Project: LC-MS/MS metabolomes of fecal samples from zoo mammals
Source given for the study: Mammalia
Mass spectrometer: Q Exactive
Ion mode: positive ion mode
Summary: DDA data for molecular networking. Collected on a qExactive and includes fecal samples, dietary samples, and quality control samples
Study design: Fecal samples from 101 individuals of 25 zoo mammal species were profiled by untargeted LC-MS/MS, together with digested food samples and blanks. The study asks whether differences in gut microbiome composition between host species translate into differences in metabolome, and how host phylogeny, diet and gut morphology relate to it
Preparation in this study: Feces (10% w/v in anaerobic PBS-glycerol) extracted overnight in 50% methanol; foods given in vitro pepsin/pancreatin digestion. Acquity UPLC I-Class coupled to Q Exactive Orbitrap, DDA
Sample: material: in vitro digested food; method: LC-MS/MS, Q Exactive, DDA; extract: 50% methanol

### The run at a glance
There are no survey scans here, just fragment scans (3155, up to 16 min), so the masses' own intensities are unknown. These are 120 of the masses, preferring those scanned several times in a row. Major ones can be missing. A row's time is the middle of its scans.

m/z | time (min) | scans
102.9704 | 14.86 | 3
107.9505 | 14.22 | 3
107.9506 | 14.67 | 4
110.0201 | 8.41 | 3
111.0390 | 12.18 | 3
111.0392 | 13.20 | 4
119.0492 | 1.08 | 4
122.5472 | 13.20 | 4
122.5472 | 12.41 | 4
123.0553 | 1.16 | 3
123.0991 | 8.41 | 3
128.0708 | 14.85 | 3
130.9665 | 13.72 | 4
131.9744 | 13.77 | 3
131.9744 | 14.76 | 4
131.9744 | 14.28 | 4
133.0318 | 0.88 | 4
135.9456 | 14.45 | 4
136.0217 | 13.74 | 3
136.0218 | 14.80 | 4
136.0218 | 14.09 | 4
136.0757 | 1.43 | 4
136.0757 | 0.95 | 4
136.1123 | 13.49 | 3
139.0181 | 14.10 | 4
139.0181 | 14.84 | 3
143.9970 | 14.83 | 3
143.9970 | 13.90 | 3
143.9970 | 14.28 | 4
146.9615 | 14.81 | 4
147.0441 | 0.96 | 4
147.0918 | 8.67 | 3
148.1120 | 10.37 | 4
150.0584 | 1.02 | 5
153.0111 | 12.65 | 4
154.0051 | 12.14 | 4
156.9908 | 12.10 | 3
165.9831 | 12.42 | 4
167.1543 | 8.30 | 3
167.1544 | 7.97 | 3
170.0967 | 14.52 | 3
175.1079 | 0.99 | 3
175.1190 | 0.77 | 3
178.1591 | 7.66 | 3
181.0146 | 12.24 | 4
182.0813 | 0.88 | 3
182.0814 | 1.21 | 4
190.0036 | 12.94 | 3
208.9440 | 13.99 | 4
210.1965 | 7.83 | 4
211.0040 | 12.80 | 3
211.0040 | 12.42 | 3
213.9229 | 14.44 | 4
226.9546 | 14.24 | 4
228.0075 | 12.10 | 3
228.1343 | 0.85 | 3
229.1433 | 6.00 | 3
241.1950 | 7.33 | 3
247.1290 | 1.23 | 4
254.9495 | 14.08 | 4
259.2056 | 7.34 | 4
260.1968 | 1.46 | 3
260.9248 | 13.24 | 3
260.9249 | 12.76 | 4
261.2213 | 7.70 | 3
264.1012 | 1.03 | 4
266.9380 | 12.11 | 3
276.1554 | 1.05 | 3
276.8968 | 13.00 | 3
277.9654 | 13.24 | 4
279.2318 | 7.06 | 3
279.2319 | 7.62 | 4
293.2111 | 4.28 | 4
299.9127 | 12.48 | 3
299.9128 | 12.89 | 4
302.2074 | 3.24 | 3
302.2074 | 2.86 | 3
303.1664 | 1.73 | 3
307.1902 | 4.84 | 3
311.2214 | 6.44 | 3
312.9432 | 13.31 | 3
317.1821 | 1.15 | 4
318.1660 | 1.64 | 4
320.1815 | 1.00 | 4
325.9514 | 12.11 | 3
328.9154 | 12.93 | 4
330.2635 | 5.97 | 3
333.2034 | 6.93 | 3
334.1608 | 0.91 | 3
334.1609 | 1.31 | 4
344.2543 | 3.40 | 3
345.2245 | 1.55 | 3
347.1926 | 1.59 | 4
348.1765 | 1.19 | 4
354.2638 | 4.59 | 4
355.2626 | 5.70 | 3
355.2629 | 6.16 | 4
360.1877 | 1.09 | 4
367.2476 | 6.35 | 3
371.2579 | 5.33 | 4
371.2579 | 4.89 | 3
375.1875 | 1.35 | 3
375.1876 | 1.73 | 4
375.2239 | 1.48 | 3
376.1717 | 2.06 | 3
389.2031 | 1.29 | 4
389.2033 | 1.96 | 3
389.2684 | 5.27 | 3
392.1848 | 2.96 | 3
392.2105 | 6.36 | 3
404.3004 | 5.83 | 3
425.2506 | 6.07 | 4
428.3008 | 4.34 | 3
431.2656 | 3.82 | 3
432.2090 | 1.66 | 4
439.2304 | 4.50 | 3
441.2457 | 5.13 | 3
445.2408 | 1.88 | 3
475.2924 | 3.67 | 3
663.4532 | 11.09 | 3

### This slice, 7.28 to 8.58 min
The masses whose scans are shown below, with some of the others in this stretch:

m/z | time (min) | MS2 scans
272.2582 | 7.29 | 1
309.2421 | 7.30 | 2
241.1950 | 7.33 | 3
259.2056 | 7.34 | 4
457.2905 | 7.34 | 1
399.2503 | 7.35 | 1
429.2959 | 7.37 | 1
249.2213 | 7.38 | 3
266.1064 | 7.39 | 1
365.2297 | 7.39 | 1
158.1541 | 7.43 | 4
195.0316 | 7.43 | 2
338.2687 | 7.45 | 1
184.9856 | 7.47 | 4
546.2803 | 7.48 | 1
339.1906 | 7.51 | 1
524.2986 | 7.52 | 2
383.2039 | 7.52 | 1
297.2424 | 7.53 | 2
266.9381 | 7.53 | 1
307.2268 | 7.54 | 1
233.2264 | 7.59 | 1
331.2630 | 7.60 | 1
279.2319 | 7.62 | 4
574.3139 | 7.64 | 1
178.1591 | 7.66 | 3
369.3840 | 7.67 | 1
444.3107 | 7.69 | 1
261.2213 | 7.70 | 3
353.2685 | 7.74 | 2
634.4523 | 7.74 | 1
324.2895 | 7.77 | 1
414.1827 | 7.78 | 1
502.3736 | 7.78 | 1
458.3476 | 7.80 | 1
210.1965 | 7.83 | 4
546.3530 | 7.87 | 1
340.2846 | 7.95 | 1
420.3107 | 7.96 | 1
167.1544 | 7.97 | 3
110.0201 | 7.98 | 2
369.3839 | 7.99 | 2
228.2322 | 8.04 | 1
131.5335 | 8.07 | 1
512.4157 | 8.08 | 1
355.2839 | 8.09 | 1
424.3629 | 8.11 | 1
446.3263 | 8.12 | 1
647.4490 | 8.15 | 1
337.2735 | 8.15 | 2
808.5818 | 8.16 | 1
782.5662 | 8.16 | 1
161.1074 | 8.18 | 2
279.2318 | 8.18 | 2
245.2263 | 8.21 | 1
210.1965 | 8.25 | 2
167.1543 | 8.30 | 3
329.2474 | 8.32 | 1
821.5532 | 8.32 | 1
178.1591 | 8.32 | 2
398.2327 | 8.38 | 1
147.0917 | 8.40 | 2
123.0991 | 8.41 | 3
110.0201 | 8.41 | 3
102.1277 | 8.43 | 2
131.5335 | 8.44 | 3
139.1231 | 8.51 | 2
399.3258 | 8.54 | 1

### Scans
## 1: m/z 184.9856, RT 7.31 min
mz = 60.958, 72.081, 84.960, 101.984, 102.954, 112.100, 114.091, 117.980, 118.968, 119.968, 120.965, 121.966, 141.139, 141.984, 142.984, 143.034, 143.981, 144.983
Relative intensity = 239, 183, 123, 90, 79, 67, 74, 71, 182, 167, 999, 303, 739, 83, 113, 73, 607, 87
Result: Reads as inorganic or metal-containing ion.

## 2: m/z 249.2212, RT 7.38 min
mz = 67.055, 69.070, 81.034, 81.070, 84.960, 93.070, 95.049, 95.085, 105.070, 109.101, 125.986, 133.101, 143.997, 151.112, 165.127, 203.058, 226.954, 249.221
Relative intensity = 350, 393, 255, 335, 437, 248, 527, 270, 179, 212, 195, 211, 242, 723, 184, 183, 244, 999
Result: Tentative composition C17H29O+.

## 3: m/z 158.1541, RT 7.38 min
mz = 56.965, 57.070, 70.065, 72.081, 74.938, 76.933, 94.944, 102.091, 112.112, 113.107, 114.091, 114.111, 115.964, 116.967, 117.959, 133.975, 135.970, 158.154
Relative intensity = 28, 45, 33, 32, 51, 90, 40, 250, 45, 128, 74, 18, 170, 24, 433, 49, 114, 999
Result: Tentative composition C9H20NO+. This spectrum alone may not be enough to confirm it.

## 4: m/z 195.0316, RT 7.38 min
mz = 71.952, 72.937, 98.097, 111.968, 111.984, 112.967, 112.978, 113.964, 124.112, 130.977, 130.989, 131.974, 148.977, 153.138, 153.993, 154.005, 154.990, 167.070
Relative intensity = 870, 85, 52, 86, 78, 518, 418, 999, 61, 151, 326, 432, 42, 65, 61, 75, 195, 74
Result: Reads as inorganic or metal-containing ion.

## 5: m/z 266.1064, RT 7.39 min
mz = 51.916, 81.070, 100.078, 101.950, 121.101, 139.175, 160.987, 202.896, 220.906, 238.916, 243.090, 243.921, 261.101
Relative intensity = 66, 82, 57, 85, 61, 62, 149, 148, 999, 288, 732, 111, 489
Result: By mass alone: 121.101 C9H13+, 81.070 C6H9+.

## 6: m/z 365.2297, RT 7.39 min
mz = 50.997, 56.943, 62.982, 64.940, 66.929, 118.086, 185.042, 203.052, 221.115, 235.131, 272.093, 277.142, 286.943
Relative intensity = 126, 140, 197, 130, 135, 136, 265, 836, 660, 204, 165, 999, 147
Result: The ion is C19H34NaO5+. This ion alone may not settle the call.

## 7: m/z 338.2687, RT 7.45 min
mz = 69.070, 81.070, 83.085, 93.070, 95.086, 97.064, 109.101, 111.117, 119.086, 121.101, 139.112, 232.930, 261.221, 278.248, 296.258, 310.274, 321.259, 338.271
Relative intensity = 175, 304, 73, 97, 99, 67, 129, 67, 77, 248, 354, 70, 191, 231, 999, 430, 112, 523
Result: Fragment formulas: 310.274 C19H36NO2+, 296.258 C18H34NO2+, 139.112 C9H15O+. The ion is C20H36NO3+.

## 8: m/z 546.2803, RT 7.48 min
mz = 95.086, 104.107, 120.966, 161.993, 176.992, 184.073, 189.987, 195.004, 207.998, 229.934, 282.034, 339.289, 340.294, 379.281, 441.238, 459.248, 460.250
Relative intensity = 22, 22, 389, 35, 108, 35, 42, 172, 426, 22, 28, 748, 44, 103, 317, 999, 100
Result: Lipid LPS 18:1 (C24H46NO9P, [M+Na]+); chains and positions are not fixed.

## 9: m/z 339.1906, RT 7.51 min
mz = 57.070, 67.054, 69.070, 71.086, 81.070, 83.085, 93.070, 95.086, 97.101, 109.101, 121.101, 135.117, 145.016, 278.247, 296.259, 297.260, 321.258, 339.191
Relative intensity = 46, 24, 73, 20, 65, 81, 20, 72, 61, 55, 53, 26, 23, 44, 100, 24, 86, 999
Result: By mass alone: 97.101 C7H13+, 95.086 C7H11+, 83.085 C6H11+, 81.070 C6H9+, 69.070 C5H9+.

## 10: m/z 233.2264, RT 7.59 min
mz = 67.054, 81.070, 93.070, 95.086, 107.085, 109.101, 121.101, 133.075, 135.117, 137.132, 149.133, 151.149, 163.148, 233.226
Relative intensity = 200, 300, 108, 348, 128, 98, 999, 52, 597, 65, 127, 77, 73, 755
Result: Peaks explained: 135.117 C10H15+, 121.101 C9H13+, 107.085 C8H11+, 95.086 C7H11+, 81.070 C6H9+, 67.054 C5H7+. The ion is C17H29+.

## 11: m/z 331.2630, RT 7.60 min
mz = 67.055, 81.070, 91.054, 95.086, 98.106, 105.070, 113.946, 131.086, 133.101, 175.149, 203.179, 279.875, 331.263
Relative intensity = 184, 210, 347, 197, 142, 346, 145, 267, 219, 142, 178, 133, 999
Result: The ion is C22H35O2+.

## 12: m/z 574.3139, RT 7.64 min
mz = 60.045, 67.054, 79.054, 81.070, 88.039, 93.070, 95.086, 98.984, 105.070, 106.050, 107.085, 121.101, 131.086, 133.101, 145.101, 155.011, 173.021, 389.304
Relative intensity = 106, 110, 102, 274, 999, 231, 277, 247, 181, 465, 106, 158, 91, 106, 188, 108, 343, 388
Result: A weak lead: LPS 22:4, C28H48NO9P, [M+H]+.

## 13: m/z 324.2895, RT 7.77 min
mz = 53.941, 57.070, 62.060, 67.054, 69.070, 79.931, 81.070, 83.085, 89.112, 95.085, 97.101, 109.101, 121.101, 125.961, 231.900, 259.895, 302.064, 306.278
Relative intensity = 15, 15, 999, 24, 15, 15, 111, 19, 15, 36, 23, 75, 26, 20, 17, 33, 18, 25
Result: Lipid NAE 18:2 (C20H37NO2, [M+H]+); chains and positions are not fixed.

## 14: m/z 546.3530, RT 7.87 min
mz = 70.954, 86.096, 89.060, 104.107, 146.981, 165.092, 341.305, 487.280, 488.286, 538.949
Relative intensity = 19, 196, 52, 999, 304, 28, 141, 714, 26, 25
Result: Fragment formulas: 487.280 C23H45NaO7P+, 104.107 C5H14NO+. [M+Na]+ of LPC 18:0, C26H54NO7P; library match, given at the level the spectrum supports. Belongs to lysophosphatidylcholine.

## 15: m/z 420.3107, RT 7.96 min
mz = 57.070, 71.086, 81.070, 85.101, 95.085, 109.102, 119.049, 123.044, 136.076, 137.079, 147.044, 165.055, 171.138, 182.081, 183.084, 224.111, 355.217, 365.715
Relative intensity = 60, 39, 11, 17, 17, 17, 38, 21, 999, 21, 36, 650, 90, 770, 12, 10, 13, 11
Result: [M+H]+ of Tyr-C16:0 (C25H41NO4); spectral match. CCCCCCCCCCCCCCCC(=O)NC(Cc1ccc(O)cc1)C(=O)O Chain isomers are possible.

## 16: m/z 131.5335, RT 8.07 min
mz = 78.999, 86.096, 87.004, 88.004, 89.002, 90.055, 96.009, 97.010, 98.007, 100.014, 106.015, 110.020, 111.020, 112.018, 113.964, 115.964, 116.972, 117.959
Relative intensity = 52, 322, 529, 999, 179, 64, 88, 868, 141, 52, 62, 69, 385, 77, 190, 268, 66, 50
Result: Not annotated.

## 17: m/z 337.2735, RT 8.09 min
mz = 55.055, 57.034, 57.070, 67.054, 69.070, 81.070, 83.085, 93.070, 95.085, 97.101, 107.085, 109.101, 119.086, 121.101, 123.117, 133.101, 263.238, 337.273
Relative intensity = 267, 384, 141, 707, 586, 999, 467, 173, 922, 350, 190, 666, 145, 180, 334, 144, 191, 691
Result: Fragments: 95.085 C7H11+, 81.070 C6H9+. Lipid MG 18:2 (C21H38O4, [M+H-H2O]+); chains and positions are not fixed.

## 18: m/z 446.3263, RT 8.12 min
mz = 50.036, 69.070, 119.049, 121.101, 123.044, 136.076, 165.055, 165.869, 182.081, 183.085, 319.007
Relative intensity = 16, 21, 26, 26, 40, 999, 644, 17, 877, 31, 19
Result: The ion is C27H44NO4+. Likely class: Carboxylic acids and derivatives.

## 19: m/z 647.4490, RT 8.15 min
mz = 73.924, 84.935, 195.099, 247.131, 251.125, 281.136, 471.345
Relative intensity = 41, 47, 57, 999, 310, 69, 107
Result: Assigned product ions: 471.345 C28H48NaO4+, 281.136 C13H22NaO5+, 251.125 C12H20NaO4+, 247.131 C13H20NaO3+, 195.099 C9H16NaO3+. Tentative composition C36H64NaO8+.

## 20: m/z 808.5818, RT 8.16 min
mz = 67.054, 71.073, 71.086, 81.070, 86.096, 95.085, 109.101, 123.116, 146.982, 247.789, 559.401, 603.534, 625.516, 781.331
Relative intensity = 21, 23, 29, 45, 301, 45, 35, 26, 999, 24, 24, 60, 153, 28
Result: Assigned product ions: 146.982 C2H5NaO4P+, 95.085 C7H11+, 86.096 C5H12N+. C44H84NNaO8P+; most likely C44H84NO8P as [M+Na]+. No structure assigned. Likely class: Glycerophospholipids.

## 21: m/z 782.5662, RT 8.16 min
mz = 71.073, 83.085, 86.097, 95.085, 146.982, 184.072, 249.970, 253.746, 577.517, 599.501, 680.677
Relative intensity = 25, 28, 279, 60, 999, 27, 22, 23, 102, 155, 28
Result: Assigned ions: 599.501 C37H68NaO4+, 146.982 C2H5NaO4P+, 86.097 C5H12N+. Lipid PC 34:1 (C42H82NO8P, [M+Na]+); chains and positions are not fixed.

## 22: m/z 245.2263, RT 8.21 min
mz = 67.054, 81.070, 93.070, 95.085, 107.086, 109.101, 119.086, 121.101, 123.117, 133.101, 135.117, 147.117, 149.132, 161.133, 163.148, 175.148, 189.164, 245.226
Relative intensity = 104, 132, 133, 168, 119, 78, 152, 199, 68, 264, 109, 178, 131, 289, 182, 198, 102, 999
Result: The ion is C18H29+.

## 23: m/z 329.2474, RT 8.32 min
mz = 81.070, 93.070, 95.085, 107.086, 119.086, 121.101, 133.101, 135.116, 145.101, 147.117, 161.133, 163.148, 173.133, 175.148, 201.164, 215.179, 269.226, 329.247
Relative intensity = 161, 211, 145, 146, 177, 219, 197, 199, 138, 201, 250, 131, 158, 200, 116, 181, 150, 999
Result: Fragments: 161.133 C12H17+, 121.101 C9H13+. The ion is C22H33O2+. Likely class: Fatty Acyls.

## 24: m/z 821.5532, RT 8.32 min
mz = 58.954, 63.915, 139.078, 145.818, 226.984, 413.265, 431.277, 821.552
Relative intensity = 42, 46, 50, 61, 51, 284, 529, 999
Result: Tentative composition C48H78NaO9+.
Structure candidates for C48H78O9 [M+Na]+, most likely first: CC(CCC(=O)OC1CCC2(C)C(C1)CC(O)C1C2CC(O)C2(C)C(C(C)CCC(=O)O)CCC12)C1CCC2C3C(O)CC4CC(O)CCC4(C)C3CC(O)C12C: 0.17; CC(CCC(=O)OC(=O)CCC(C)C1CCC2C3C(O)CC4CC(O)CCC4(C)C3CC(O)C12C)C1CCC2C3C(O)CC4CC(O)CCC4(C)C3CC(O)C12C: 0.07; something else: 0.76

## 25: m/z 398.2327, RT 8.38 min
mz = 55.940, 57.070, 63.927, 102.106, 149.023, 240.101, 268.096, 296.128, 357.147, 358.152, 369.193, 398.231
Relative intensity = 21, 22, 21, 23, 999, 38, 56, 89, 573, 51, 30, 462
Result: Peaks explained: 296.128 C18H18NO3+, 268.096 C16H14NO3+, 149.023 C8H5O3+. The ion is C24H32NO4+.

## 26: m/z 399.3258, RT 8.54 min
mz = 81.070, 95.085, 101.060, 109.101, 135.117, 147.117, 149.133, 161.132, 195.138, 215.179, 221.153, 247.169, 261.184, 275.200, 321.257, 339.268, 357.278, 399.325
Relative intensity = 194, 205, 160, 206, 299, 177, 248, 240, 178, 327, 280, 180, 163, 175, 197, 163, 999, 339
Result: C27H43O2+; most likely C27H46O4 as [M+H-2H2O]+. No structure assigned.
Structure candidates for C27H46O4 [M+H-2H2O]+, most likely first: CC(C)OC(=O)CCC(C)C1CCC2C3CCC4CC(O)CCC4(C)C3CC(O)C12C (in silico): 0.07; CCCOC(=O)CCC(C)C1CCC2C3CCC4CC(O)CCC4(C)C3CC(O)C12C: 0.07; CC(C)OC1CCC2(C)C(C1)CC(O)C1C2CCC2(C)C(C(C)CCC(=O)O)CCC12: 0.05; CC(C)OC1CC2CC(O)CCC2(C)C2CCC3(C)C(C(C)CCC(=O)O)CCC3C12: 0.03; something else: 0.78

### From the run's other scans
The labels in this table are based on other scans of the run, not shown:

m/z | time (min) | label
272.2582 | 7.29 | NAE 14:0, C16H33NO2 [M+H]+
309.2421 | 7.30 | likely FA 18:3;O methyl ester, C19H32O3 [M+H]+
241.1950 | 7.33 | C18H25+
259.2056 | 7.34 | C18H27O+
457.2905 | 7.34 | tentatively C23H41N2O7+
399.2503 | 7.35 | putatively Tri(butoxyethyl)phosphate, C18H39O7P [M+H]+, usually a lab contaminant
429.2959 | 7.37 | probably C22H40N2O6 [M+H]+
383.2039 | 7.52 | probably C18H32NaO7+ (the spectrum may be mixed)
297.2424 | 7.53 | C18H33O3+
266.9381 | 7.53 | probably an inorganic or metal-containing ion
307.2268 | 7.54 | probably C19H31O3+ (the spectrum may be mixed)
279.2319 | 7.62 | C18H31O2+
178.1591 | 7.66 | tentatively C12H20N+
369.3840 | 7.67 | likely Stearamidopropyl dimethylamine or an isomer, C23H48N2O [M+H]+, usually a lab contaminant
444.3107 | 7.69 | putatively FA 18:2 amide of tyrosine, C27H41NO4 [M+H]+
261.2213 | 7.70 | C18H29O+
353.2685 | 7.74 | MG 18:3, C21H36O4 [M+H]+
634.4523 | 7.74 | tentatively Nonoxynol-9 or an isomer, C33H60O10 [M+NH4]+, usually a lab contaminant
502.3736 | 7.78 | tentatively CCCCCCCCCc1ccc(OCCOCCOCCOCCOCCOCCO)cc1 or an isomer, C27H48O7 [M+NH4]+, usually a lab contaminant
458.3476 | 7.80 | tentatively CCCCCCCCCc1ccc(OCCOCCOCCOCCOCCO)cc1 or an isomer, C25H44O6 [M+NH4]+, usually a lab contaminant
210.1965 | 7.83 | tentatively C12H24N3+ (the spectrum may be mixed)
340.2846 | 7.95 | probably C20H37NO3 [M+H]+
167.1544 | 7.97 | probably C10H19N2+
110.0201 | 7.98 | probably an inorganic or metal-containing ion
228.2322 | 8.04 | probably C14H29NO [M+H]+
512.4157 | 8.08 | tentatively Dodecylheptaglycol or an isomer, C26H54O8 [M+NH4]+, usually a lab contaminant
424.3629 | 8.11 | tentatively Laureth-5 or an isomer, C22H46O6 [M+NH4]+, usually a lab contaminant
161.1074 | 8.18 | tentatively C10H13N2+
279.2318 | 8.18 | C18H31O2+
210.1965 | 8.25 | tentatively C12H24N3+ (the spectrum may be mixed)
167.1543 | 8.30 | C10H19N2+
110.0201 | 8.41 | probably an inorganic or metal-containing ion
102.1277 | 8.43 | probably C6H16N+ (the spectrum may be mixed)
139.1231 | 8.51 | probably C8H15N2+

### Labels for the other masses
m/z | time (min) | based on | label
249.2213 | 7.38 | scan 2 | tentatively C17H29O+
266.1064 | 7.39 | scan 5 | unlabelled
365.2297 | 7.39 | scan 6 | probably C19H34NaO5+
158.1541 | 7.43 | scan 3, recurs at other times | tentatively C9H20NO+ (perhaps background, or a peak's tail)
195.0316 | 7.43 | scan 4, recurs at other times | probably an inorganic or metal-containing ion (perhaps background, or a peak's tail)
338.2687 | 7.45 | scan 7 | C20H36NO3+
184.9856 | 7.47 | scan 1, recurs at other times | probably an inorganic or metal-containing ion (perhaps background, or a peak's tail)
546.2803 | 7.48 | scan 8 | LPS 18:1, C24H46NO9P [M+Na]+
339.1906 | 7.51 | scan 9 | unlabelled
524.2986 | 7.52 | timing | probably [M+H]+ of the molecule that gives 546.2803 (LPS 18:1)
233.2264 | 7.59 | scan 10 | C17H29+
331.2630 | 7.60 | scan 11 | C22H35O2+
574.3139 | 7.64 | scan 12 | tentatively LPS 22:4, C28H48NO9P [M+H]+
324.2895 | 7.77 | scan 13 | NAE 18:2, C20H37NO2 [M+H]+
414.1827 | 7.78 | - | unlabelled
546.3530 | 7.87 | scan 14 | putatively LPC 18:0, C26H54NO7P [M+Na]+
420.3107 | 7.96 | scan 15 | putatively Tyr-C16:0 or an isomer, C25H41NO4 [M+H]+
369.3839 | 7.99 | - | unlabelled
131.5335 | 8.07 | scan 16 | unlabelled
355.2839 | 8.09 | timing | probably [M+H]+ of the molecule that gives 337.2735 (MG 18:2)
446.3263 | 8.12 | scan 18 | C27H44NO4+
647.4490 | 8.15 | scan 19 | tentatively C36H64NaO8+
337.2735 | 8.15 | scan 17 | MG 18:2, C21H38O4 [M+H-H2O]+
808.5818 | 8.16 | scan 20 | probably C44H84NO8P [M+Na]+
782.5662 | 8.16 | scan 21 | PC 34:1, C42H82NO8P [M+Na]+
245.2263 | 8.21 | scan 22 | C18H29+
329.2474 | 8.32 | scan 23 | C22H33O2+
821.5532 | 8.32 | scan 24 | tentatively C48H78NaO9+
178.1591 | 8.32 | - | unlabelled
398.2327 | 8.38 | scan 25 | C24H32NO4+
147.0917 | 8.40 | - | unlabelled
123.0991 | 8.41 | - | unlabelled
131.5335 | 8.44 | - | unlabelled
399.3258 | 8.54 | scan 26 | probably C27H46O4 [M+H-2H2O]+

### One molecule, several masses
- At 7.48 min, 2 masses probably come from one molecule, LPS 18:1 (C24H46NO9P): 546.2803 [M+Na]+ and 524.2986 [M+H]+.
- At 8.15 min, 2 masses probably come from one molecule, MG 18:2 (C21H38O4): 337.2735 [M+H-H2O]+ and 355.2839 [M+H]+.